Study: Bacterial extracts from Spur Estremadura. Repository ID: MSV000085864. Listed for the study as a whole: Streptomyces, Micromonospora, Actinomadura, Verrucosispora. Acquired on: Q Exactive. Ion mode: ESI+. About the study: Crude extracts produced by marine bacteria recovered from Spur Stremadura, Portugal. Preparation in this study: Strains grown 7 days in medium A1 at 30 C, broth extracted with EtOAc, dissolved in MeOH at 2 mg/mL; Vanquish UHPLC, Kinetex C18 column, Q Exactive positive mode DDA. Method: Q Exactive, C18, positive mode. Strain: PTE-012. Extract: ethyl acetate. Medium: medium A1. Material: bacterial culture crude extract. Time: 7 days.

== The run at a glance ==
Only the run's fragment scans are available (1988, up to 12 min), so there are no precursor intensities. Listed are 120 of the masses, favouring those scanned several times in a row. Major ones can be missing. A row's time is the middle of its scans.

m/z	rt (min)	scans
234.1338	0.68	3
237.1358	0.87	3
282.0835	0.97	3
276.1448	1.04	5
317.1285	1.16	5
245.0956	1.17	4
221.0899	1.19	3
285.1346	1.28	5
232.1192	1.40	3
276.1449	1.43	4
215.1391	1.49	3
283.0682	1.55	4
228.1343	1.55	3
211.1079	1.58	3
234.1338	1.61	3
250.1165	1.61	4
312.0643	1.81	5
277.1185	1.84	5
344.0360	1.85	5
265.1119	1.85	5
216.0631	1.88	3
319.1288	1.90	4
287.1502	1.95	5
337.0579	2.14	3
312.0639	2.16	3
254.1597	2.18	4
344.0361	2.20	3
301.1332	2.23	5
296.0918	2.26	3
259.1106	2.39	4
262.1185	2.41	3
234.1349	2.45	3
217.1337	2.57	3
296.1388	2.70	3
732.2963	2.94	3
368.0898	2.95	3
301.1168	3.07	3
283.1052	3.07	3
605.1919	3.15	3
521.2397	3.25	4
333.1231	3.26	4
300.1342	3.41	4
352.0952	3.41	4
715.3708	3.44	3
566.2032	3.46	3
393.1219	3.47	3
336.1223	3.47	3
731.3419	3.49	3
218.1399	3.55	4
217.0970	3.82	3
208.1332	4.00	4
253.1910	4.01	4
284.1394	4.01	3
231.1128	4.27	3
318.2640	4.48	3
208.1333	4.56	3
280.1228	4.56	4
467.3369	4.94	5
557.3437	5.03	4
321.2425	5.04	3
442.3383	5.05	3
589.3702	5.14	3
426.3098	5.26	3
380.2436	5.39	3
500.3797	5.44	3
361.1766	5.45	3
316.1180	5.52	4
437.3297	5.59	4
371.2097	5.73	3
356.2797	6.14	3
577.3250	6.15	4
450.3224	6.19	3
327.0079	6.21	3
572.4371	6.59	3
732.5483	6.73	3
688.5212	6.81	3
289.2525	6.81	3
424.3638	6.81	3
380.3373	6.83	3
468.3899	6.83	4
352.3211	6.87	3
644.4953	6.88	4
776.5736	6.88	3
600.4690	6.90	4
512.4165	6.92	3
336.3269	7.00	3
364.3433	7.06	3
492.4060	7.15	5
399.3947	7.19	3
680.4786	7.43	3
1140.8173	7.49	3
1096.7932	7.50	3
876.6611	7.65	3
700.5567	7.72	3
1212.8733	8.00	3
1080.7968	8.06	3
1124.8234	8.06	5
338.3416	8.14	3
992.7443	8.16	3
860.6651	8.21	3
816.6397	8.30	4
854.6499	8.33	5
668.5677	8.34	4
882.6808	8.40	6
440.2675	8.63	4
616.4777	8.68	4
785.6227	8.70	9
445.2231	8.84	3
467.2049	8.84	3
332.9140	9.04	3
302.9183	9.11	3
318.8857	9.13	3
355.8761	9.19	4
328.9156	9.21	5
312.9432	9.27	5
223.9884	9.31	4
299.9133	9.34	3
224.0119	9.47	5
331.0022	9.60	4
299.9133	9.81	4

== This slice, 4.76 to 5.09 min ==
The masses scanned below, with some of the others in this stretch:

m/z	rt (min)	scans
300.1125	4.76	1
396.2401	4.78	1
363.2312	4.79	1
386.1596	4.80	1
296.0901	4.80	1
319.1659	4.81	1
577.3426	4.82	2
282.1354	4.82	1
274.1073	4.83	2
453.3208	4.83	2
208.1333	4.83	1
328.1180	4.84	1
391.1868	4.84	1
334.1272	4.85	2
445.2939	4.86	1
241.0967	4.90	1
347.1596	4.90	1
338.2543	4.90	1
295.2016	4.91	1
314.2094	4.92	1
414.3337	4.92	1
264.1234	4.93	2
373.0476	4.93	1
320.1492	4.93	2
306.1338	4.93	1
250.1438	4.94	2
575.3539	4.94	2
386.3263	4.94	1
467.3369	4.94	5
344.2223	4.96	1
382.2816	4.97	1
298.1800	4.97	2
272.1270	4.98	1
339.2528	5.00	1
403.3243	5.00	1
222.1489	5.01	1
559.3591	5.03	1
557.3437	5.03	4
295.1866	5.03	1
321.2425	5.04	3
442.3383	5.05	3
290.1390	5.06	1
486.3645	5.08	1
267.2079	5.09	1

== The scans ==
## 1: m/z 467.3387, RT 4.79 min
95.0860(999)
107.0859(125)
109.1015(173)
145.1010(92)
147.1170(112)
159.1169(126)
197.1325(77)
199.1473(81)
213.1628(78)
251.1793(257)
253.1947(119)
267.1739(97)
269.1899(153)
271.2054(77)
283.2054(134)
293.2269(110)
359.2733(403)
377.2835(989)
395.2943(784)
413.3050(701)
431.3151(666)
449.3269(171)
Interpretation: Likely formula C27H46O6 ([M+H]+, ion C27H47O6+). Likely class: Steroids and steroid derivatives.
Peaks: 95.0860 C7H11+; 107.0859 C8H11+; 109.1015 C8H13+; 145.1010 C11H13+; 147.1170 C11H15+; 159.1169 C12H15+; 197.1325 C15H17+; 199.1473 C15H19+; 213.1628 C16H21+; 251.1793 C19H23+; 253.1947 C19H25+; 377.2835 C27H37O+; 395.2943 C27H39O2+; 413.3050 C27H41O3+ loss of 3 H2O; 431.3151 C27H43O4+ loss of 2 H2O; 449.3269 C27H45O5+ loss of H2O

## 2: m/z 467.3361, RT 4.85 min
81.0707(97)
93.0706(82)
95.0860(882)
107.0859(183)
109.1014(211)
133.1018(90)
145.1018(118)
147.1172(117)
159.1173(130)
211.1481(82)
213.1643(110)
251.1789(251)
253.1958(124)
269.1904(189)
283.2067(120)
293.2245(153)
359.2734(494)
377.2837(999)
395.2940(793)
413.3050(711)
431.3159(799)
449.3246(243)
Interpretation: Likely formula C27H46O6 ([M+H]+, ion C27H47O6+). Likely class: Steroids and steroid derivatives.
Peaks: 81.0707 C6H9+; 93.0706 C7H9+; 95.0860 C7H11+; 107.0859 C8H11+; 109.1014 C8H13+; 133.1018 C10H13+; 145.1018 C11H13+; 147.1172 C11H15+; 159.1173 C12H15+; 211.1481 C16H19+; 213.1643 C16H21+; 251.1789 C19H23+; 253.1958 C19H25+; 377.2837 C27H37O+; 395.2940 C27H39O2+; 413.3050 C27H41O3+ loss of 3 H2O; 431.3159 C27H43O4+ loss of 2 H2O; 449.3246 C27H45O5+ loss of H2O

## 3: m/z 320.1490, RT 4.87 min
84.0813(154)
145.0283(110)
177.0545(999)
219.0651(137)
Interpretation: Best ion formula, uncertain: C17H22NO5+. Likely class: Cinnamic acids and derivatives.
Peaks: 84.0813 C5H10N+; 145.0283 C9H5O2+; 177.0545 C10H9O3+; 219.0651 C12H11O4+

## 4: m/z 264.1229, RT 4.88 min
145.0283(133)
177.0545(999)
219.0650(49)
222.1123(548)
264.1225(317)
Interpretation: The ion is C14H18NO4+. Likely class: Cinnamic acids and derivatives.
Peaks: 145.0283 C9H5O2+; 177.0545 C10H9O3+ loss of C4H9NO; 219.0650 C12H11O4+ loss of C2H7N; 222.1123 C12H16NO3+ loss of C2H2O; 264.1225 precursor

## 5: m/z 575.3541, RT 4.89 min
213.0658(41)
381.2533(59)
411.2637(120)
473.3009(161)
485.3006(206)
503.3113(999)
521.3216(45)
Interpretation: Best ion formula, uncertain: C28H51N2O10+. Another ion of the same compound would help confirm this.
Peaks: 213.0658 C12H9N2O2+; 411.2637 C25H35N2O3+; 473.3009 C27H41N2O5+; 485.3006 C28H41N2O5+; 503.3113 C28H43N2O6+; 521.3216 C28H45N2O7+ loss of 3 H2O

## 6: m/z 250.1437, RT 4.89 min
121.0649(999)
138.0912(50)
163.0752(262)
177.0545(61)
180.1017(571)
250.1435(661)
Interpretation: The ion is C14H20NO3+.
Peaks: 121.0649 C8H9O+; 138.0912 C8H12NO+; 163.0752 C10H11O2+ loss of C4H9NO; 177.0545 C10H9O3+ loss of C4H11N; 180.1017 C10H14NO2+ loss of C4H6O; 250.1435 precursor

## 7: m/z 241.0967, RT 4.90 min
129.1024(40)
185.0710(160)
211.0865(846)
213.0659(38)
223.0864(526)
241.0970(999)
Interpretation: Likely formula C14H12N2O2 ([M+H]+, ion C14H13N2O2+).
Possible structures for C14H12N2O2 [M+H]+ (probability): 3-hydroxy-1-(9H-pyrido[3,4-b]indol-1-yl)propan-1-one, O=C(CCO)c1nccc2c1[nH]c1ccccc12 (in silico): 21%; not listed: 79%
Peaks: 185.0710 C11H9N2O+ loss of C3H4O; 211.0865 C13H11N2O+ loss of CH2O; 213.0659 C12H9N2O2+ loss of C2H4; 223.0864 C14H11N2O+ loss of H2O; 241.0970 precursor

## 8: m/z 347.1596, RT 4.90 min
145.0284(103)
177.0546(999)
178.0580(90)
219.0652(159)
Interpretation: Best ion formula, uncertain: C18H23N2O5+. Another ion of the same compound would help confirm this.
Peaks: 145.0284 C9H5O2+; 177.0546 C10H9O3+; 219.0652 C12H11O4+

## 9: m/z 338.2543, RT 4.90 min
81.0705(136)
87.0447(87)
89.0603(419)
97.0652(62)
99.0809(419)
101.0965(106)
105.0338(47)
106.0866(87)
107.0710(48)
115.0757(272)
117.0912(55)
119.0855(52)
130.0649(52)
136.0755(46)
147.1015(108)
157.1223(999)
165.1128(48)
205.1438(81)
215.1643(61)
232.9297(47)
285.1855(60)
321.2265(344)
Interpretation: Best ion formula, uncertain: C16H36NO6+. Another ion of the same compound would help confirm this.
Peaks: 81.0705 C6H9+; 87.0447 C4H7O2+; 89.0603 C4H9O2+; 97.0652 C6H9O+; 99.0809 C6H11O+; 101.0965 C6H13O+; 105.0338 C7H5O+; 106.0866 C4H12NO2+; 107.0710 C4H11O3+; 115.0757 C6H11O2+; 117.0912 C6H13O2+; 119.0855 C9H11+; 130.0649 C9H8N+; 136.0755 C8H10NO+; 147.1015 C7H15O3+; 157.1223 C9H17O2+; 165.1128 C7H17O4+; 205.1438 C10H21O4+; 321.2265 C16H33O6+ loss of NH3

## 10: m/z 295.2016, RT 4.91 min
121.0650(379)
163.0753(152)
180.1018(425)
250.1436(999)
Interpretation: Formula only (level 4): C16H26N2O3, [M+H]+.
Peaks: 121.0650 C8H9O+; 163.0753 C10H11O2+; 180.1018 C10H14NO2+; 250.1436 C14H20NO3+ loss of C2H7N

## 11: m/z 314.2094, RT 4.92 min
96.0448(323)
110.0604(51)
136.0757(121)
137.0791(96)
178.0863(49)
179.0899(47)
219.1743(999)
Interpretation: Likely formula C18H29NO2 ([M+Na]+, ion C18H29NNaO2+). Likely class: Benzene and substituted derivatives.
Peaks: 96.0448 C5H6NO+; 110.0604 C6H8NO+; 136.0757 C8H10NO+; 178.0863 C10H12NO2+; 219.1743 C15H23O+ loss of C3H6NNaO

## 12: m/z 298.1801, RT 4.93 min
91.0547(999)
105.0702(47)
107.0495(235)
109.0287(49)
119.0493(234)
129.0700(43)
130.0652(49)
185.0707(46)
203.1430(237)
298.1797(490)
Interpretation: The ion is C19H24NO2+.
Peaks: 91.0547 C7H7+; 105.0702 C8H9+; 107.0495 C7H7O+; 109.0287 C6H5O2+; 119.0493 C8H7O+; 129.0700 C10H9+; 130.0652 C9H8N+; 203.1430 C14H19O+ loss of C5H5NO; 298.1797 precursor

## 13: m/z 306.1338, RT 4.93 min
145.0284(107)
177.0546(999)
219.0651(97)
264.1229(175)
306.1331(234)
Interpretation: Likely formula C16H19NO5 ([M+H]+, ion C16H20NO5+).
Possible structures for C16H19NO5 [M+H]+ (probability): COc1cc(C=CC(=O)N2CCOCC2)ccc1OC(C)=O: 42%; not listed: 58%
Peaks: 145.0284 C9H5O2+; 177.0546 C10H9O3+; 219.0651 C12H11O4+ loss of C4H9NO; 264.1229 C14H18NO4+ loss of C2H2O; 306.1331 precursor

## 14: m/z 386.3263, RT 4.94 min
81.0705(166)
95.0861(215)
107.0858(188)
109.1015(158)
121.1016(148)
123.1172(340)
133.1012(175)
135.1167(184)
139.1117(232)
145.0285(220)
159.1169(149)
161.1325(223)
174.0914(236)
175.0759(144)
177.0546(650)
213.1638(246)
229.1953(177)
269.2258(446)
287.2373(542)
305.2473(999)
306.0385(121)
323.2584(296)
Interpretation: Likely formula C22H40O4 ([M+NH4]+, ion C22H44NO4+).
Peaks: 81.0705 C6H9+; 95.0861 C7H11+; 107.0858 C8H11+; 109.1015 C8H13+; 121.1016 C9H13+; 123.1172 C9H15+; 133.1012 C10H13+; 135.1167 C10H15+; 139.1117 C9H15O+; 159.1169 C12H15+; 161.1325 C12H17+; 269.2258 C20H29+; 287.2373 C20H31O+; 305.2473 C20H33O2+; 323.2584 C20H35O3+

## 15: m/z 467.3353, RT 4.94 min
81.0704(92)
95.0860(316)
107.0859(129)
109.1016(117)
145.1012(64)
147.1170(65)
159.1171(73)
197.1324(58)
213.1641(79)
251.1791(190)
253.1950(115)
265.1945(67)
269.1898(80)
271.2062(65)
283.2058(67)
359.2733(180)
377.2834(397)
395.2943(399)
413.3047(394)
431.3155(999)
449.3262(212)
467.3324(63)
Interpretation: Likely formula C27H46O6 ([M+H]+, ion C27H47O6+). Likely class: Steroids and steroid derivatives.
Peaks: 81.0704 C6H9+; 95.0860 C7H11+; 107.0859 C8H11+; 109.1016 C8H13+; 145.1012 C11H13+; 147.1170 C11H15+; 159.1171 C12H15+; 197.1324 C15H17+; 213.1641 C16H21+; 251.1791 C19H23+; 253.1950 C19H25+; 377.2834 C27H37O+; 395.2943 C27H39O2+; 413.3047 C27H41O3+ loss of 3 H2O; 431.3155 C27H43O4+ loss of 2 H2O; 449.3262 C27H45O5+ loss of H2O; 467.3324 precursor

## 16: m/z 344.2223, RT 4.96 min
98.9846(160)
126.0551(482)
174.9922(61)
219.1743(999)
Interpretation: Best ion formula, uncertain: C21H30NO3+.
Possible structures for C21H29NO3 [M+H]+ (probability): [6-[8-(4-methoxyphenyl)octoxy]-2-pyridinyl]methanol, COc1ccc(CCCCCCCCOc2cccc(CO)n2)cc1: 14%; not listed: 86%
Peaks: 126.0551 C6H8NO2+; 219.1743 C15H23O+

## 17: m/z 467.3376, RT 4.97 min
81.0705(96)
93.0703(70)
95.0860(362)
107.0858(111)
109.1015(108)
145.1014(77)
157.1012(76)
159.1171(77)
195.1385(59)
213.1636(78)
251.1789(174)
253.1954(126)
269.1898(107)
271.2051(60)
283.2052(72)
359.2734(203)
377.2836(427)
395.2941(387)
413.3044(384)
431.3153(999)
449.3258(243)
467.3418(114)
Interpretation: Likely formula C27H46O6 ([M+H]+, ion C27H47O6+). Likely class: Steroids and steroid derivatives.
Peaks: 81.0705 C6H9+; 93.0703 C7H9+; 95.0860 C7H11+; 107.0858 C8H11+; 109.1015 C8H13+; 145.1014 C11H13+; 157.1012 C12H13+; 159.1171 C12H15+; 195.1385 C12H19O2+; 213.1636 C16H21+; 251.1789 C19H23+; 253.1954 C19H25+; 377.2836 C27H37O+; 395.2941 C27H39O2+; 413.3044 C27H41O3+ loss of 3 H2O; 431.3153 C27H43O4+ loss of 2 H2O; 449.3258 C27H45O5+ loss of H2O; 467.3418 precursor

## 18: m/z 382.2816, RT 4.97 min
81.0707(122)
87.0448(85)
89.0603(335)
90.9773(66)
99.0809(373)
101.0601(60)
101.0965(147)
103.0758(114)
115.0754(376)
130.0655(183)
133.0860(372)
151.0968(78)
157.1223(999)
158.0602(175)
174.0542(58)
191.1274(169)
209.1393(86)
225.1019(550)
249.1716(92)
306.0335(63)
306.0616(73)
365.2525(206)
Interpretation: By mass alone: 130.0655 C9H8N+, 103.0758 C5H11O2+, 101.0965 C6H13O+, 101.0601 C5H9O2+, 99.0809 C6H11O+, 89.0603 C4H9O2+, 87.0448 C4H7O2+, 81.0707 C6H9+. Possible markers: 130.0655 (indole methylene), 89.0603 (polyethylene glycol unit). No confident formula. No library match.

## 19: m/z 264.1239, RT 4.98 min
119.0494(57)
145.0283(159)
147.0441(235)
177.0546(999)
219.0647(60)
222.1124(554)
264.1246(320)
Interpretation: Likely formula C14H17NO4 ([M+H]+, ion C14H18NO4+). Likely class: Cinnamic acids and derivatives.
Possible structures for C14H17NO4 [M+H]+ (probability): COc1cc(C=CC(=O)N2CCOCC2)ccc1O: 41%; COc1ccc(C=CC(=O)N2CCOCC2)cc1O: 4%; not listed: 55%
Peaks: 119.0494 C8H7O+; 145.0283 C9H5O2+; 147.0441 C9H7O2+; 177.0546 C10H9O3+ loss of C4H9NO; 219.0647 C12H11O4+ loss of C2H7N; 222.1124 C12H16NO3+ loss of C2H2O; 264.1246 precursor

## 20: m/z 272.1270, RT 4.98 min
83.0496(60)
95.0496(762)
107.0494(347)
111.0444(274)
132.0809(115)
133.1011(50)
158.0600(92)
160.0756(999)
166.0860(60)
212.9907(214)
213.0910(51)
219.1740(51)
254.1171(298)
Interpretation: Likely formula C16H17NO3 ([M+H]+, ion C16H18NO3+).
Peaks: 83.0496 C5H7O+; 95.0496 C6H7O+; 107.0494 C7H7O+; 111.0444 C6H7O2+; 132.0809 C9H10N+; 133.1011 C10H13+; 158.0600 C10H8NO+; 160.0756 C10H10NO+; 166.0860 C9H12NO2+; 213.0910 C14H13O2+ loss of C2H5NO; 254.1171 C16H16NO2+ loss of H2O

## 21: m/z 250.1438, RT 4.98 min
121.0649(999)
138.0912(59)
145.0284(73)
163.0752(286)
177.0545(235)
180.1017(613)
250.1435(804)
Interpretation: The ion is C14H20NO3+.
Peaks: 121.0649 C8H9O+; 138.0912 C8H12NO+; 163.0752 C10H11O2+ loss of C4H9NO; 177.0545 C10H9O3+ loss of C4H11N; 180.1017 C10H14NO2+ loss of C4H6O; 250.1435 precursor

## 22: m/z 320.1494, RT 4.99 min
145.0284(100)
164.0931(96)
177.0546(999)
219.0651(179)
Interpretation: Best ion formula, uncertain: C17H22NO5+. Likely class: Cinnamic acids and derivatives.
Peaks: 145.0284 C9H5O2+; 177.0546 C10H9O3+; 219.0651 C12H11O4+

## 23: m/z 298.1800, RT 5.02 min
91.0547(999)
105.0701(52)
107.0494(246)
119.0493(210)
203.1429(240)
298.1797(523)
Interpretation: The ion is C19H24NO2+.
Peaks: 91.0547 C7H7+; 105.0701 C8H9+; 107.0494 C7H7O+; 119.0493 C8H7O+; 203.1429 C14H19O+ loss of C5H5NO; 298.1797 precursor

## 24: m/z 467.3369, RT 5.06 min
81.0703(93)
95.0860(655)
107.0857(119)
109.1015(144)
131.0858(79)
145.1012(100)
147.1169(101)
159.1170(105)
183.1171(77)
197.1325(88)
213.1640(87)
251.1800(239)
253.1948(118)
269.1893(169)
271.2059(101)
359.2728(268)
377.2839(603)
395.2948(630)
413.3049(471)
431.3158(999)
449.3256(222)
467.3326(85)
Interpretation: The ion is C27H47O6+. Likely class: Steroids and steroid derivatives.
Peaks: 81.0703 C6H9+; 95.0860 C7H11+; 107.0857 C8H11+; 109.1015 C8H13+; 131.0858 C10H11+; 145.1012 C11H13+; 147.1169 C11H15+; 159.1170 C12H15+; 183.1171 C14H15+; 197.1325 C15H17+; 213.1640 C16H21+; 251.1800 C19H23+; 253.1948 C19H25+; 377.2839 C27H37O+; 395.2948 C27H39O2+; 413.3049 C27H41O3+ loss of 3 H2O; 431.3158 C27H43O4+ loss of 2 H2O; 449.3256 C27H45O5+ loss of H2O; 467.3326 precursor

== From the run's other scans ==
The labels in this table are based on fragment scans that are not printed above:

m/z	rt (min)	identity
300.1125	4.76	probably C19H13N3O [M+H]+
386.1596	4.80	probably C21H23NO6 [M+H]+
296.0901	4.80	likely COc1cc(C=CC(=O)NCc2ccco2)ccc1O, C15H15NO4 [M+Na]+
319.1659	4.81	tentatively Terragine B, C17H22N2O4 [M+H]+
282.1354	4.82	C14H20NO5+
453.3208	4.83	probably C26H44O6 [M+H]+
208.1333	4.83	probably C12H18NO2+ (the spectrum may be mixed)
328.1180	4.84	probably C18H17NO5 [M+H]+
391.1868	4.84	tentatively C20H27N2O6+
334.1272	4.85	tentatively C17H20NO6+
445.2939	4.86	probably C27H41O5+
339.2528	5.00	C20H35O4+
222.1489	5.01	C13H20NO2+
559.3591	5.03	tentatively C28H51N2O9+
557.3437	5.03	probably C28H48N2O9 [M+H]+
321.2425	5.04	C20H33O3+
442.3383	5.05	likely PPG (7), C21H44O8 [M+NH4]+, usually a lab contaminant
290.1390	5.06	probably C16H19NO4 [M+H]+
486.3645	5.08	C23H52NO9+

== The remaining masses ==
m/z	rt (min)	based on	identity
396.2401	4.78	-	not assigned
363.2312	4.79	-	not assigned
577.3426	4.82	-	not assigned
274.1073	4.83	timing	probably [M+H]+ of the molecule that gives 296.0901 (likely COc1cc(C=CC(=O)NCc2ccco2)ccc1O)
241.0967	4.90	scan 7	probably C14H12N2O2 [M+H]+
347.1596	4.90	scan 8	tentatively C18H23N2O5+
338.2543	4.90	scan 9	tentatively C16H36NO6+, in a PEG-type series, so probably a contaminant
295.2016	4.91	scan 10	probably C16H26N2O3 [M+H]+
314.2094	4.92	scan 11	probably C18H29NO2 [M+Na]+
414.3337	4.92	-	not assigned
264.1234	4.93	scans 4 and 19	probably C14H17NO4 [M+H]+
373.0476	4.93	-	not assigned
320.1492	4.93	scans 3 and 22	tentatively C17H22NO5+
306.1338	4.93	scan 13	probably C16H19NO5 [M+H]+
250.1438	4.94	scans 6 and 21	C14H20NO3+
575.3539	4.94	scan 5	tentatively C28H51N2O10+
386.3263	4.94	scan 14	probably C22H40O4 [M+NH4]+
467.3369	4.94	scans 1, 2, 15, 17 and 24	probably C27H46O6 [M+H]+
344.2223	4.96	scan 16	tentatively C21H30NO3+
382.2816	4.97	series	likely a PEG-type polymer or detergent, in a series with steps of C2H4O
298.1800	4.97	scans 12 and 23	C19H24NO2+
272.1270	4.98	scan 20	probably C16H17NO3 [M+H]+
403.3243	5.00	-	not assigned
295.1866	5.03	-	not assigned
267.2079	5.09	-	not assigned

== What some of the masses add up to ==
- At 4.80 min, 2 masses probably come from one molecule, likely COc1cc(C=CC(=O)NCc2ccco2)ccc1O (C15H15NO4): 296.0901 [M+Na]+ and 274.1073 [M+H]+.